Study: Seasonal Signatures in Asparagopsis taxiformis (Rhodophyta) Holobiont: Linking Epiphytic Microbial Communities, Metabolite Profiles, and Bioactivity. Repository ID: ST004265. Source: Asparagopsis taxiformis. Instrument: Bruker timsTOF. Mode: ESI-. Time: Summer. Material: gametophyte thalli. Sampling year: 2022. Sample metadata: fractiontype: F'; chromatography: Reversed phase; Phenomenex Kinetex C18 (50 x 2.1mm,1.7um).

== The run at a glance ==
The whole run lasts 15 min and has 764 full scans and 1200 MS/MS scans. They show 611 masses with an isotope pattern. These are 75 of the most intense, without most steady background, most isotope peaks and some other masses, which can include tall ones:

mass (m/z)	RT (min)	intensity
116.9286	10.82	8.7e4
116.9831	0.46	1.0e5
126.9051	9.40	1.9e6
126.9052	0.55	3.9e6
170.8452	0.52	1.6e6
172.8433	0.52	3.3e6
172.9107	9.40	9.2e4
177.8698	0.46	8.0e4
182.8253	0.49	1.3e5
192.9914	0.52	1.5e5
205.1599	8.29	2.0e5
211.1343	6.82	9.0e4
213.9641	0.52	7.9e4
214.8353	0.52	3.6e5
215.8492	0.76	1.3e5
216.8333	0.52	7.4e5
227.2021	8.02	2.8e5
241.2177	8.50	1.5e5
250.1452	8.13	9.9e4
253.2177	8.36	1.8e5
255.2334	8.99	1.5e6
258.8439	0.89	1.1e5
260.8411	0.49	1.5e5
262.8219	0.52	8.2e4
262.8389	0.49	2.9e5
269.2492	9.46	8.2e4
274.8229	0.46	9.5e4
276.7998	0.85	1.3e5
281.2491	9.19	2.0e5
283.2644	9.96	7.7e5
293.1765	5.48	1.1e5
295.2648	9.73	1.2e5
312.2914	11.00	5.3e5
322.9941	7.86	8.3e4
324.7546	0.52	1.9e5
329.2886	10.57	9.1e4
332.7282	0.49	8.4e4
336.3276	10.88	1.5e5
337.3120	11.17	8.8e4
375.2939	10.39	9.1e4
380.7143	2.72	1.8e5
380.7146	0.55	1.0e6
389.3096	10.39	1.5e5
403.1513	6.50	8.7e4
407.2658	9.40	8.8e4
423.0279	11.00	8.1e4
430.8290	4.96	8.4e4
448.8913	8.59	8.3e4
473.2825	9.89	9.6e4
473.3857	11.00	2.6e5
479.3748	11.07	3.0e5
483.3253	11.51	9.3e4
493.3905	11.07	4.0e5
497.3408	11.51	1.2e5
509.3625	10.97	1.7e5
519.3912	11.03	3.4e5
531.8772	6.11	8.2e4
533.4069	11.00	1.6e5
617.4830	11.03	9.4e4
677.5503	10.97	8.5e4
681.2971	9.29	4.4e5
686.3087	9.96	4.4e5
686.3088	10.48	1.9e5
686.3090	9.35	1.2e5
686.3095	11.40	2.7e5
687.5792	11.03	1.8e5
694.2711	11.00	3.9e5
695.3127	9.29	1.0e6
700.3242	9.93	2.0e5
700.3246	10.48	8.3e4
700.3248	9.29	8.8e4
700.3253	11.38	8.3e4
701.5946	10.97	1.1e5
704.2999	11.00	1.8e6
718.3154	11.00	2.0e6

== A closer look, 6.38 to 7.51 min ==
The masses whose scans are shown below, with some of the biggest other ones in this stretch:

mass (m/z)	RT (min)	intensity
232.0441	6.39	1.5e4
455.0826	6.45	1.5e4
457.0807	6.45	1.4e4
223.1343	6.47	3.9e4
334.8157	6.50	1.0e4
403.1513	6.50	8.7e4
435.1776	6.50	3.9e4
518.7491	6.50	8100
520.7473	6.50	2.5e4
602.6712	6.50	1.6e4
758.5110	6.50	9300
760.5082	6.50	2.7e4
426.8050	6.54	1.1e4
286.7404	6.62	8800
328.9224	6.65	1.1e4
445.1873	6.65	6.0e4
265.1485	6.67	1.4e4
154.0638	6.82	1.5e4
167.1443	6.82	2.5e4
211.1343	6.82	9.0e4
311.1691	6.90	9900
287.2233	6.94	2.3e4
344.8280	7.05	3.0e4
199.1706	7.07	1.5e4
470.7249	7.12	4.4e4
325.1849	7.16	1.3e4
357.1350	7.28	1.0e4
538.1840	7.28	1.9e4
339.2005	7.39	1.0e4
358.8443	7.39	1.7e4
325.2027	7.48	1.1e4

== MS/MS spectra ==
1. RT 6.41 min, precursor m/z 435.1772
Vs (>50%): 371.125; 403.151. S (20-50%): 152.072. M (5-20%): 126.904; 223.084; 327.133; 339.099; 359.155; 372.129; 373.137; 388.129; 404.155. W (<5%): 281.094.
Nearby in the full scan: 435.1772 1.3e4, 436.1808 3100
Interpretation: Precursor loses CH4O to 403.151. No confident formula. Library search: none.

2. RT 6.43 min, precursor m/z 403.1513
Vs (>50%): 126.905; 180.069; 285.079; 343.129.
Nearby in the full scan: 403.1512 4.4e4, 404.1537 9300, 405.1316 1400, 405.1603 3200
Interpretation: Tentative composition C20H23N2O7-.
Peak assignments: 343.129: C18H19N2O5- loss of C2H4O2 | 285.079: C19H11NO2-• | 180.069: C12H8N2-•

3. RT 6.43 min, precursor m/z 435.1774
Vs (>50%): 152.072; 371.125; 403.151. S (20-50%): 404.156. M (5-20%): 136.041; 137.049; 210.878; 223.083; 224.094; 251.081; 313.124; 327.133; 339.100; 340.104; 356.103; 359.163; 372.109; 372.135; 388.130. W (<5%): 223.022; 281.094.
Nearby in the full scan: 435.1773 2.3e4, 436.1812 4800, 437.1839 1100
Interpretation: Precursor loses CH4O to 403.151. No confident formula. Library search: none.

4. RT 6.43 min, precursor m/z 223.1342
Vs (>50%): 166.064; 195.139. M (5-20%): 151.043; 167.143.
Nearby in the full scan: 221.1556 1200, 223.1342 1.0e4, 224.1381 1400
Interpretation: Likely formula C13H20O3 ([M-H]-, ion C13H19O3-).
Peak assignments: 195.139: C12H19O2- loss of CO | 166.064: C9H10O3-•

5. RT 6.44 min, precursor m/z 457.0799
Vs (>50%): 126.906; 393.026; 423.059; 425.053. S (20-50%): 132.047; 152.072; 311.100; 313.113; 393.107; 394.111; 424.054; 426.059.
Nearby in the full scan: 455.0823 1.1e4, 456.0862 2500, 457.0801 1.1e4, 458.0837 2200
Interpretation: Precursor loses CH4O to 425.053. No confident formula. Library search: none.

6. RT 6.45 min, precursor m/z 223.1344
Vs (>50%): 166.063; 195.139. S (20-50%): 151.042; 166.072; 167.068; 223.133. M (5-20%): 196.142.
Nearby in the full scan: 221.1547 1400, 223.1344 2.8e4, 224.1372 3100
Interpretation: Likely formula C13H20O3 ([M-H]-, ion C13H19O3-). A better scan would help confirm this.
Peak assignments: 223.133: C13H19O3- (precursor) | 195.139: C12H19O2- loss of CO | 166.063: C9H10O3-•

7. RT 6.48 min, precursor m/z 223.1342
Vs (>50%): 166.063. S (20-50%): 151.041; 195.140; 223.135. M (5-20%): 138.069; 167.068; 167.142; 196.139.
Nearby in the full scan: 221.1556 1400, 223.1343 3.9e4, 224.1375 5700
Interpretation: Likely formula C13H20O3 ([M-H]-, ion C13H19O3-).
Peak assignments: 223.135: C13H19O3- (precursor) | 195.140: C12H19O2- loss of CO | 166.063: C9H10O3-• | 151.041: C8H7O3- loss of C5H12

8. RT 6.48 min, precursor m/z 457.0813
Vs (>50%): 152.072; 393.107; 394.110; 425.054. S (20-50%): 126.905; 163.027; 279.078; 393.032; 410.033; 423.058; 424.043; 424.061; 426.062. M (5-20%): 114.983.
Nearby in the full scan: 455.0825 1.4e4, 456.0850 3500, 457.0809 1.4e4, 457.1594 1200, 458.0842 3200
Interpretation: Precursor loses CH4O to 425.054. No confident formula. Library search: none.

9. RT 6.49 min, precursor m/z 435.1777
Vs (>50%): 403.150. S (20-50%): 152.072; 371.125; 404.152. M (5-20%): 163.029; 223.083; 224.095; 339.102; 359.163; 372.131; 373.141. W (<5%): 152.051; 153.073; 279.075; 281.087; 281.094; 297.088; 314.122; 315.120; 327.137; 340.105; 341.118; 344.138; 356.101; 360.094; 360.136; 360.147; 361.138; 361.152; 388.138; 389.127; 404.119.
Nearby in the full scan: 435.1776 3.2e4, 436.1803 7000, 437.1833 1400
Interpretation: Precursor loses CH4O to 403.150. No confident formula. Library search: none.

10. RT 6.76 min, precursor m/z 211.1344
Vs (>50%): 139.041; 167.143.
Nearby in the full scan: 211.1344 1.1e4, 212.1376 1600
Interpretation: The ion is C12H19O3-. A better scan would help confirm this.

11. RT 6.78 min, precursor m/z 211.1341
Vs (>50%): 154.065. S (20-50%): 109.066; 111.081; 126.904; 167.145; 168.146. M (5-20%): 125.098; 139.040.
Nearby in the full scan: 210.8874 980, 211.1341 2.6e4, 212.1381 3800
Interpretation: Likely formula C12H20O3 ([M-H]-, ion C12H19O3-).
Peak assignments: 167.145: C11H19O- loss of CO2 | 154.065: C8H10O3-• | 139.040: C7H7O3- loss of C5H12 | 125.098: C8H13O- loss of C4H6O2 | 111.081: C7H11O- | 109.066: C7H9O-
Structure candidates for C12H20O3 [M-H]-, most likely first: 2-tert-butyl-5,5-dimethyl-4-oxohex-2-enoic acid, CC(C)(C)C(=O)C=C(C(=O)O)C(C)(C)C: 0.06 | 3,3-bis(2-methylpropyl)oxolane-2,5-dione, CC(C)CC1(CC(C)C)CC(=O)OC1=O: 0.06 | 3,5-ditert-butyl-5-hydroxyfuran-2-one, CC(C)(C)C1=CC(O)(C(C)(C)C)OC1=O: 0.06 | 3,4-ditert-butyloxolane-2,5-dione, CC(C)(C)C1C(=O)OC(=O)C1C(C)(C)C: 0.03 | none of these: 0.79

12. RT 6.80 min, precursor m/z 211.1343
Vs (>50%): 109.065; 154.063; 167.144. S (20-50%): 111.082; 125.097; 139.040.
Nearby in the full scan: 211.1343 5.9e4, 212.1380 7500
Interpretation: Likely formula C12H20O3 ([M-H]-, ion C12H19O3-).
Peak assignments: 167.144: C11H19O- loss of CO2 | 154.063: C8H10O3-• | 139.040: C7H7O3- loss of C5H12 | 125.097: C8H13O- loss of C4H6O2 | 111.082: C7H11O- | 109.065: C7H9O-
Structure candidates for C12H20O3 [M-H]-, most likely first: 2-tert-butyl-5,5-dimethyl-4-oxohex-2-enoic acid, CC(C)(C)C(=O)C=C(C(=O)O)C(C)(C)C: 0.06 | 3,3-bis(2-methylpropyl)oxolane-2,5-dione, CC(C)CC1(CC(C)C)CC(=O)OC1=O: 0.06 | 3,5-ditert-butyl-5-hydroxyfuran-2-one, CC(C)(C)C1=CC(O)(C(C)(C)C)OC1=O: 0.06 | 3,4-ditert-butyloxolane-2,5-dione, CC(C)(C)C1C(=O)OC(=O)C1C(C)(C)C: 0.03 | none of these: 0.79

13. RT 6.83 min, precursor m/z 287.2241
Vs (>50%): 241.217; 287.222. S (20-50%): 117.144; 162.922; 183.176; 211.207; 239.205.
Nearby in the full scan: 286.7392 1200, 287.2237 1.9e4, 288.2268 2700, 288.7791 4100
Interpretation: Tentative composition C16H31O4-. Likely class: Fatty Acyls.
Peak assignments: 287.222: C16H31O4- (precursor) | 241.217: C15H29O2- loss of CH2O2 | 211.207: C14H27O- loss of C2H4O3 | 183.176: C12H23O-

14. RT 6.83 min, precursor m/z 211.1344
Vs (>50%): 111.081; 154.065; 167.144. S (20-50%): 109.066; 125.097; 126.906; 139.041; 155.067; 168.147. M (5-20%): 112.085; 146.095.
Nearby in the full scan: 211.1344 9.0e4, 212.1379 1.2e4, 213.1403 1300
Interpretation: Likely formula C12H20O3 ([M-H]-, ion C12H19O3-).
Peak assignments: 167.144: C11H19O- loss of CO2 | 125.097: C8H13O- loss of C4H6O2 | 111.081: C7H11O- | 109.066: C7H9O-
Structure candidates for C12H20O3 [M-H]-, most likely first: 2-tert-butyl-5,5-dimethyl-4-oxohex-2-enoic acid, CC(C)(C)C(=O)C=C(C(=O)O)C(C)(C)C: 0.06 | 3,3-bis(2-methylpropyl)oxolane-2,5-dione, CC(C)CC1(CC(C)C)CC(=O)OC1=O: 0.06 | 3,5-ditert-butyl-5-hydroxyfuran-2-one, CC(C)(C)C1=CC(O)(C(C)(C)C)OC1=O: 0.06 | 3,4-ditert-butyloxolane-2,5-dione, CC(C)(C)C1C(=O)OC(=O)C1C(C)(C)C: 0.03 | none of these: 0.79

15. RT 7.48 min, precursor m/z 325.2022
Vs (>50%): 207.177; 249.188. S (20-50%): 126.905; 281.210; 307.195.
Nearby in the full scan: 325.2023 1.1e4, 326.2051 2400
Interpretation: The ion is C18H29O5-. A better scan would help confirm this.

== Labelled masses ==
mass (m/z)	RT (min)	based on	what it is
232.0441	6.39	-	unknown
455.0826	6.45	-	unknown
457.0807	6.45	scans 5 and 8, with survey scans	probably an isotope peak of 455.0826
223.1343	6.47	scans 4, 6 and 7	probably C13H20O3 [M-H]-
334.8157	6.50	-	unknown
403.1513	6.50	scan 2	tentatively C20H23N2O7-
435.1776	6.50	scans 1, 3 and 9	unknown
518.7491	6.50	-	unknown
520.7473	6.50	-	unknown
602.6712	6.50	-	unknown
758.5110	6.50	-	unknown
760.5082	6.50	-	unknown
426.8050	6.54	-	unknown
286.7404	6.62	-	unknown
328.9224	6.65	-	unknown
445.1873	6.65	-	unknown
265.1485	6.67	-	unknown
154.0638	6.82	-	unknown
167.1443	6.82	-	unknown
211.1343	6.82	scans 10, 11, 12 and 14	probably C12H20O3 [M-H]-
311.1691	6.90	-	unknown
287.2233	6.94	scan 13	tentatively C16H31O4-
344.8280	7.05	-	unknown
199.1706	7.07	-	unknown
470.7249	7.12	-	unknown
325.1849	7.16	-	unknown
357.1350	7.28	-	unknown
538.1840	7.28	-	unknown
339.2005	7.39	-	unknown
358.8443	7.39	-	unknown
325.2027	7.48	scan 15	probably C18H29O5-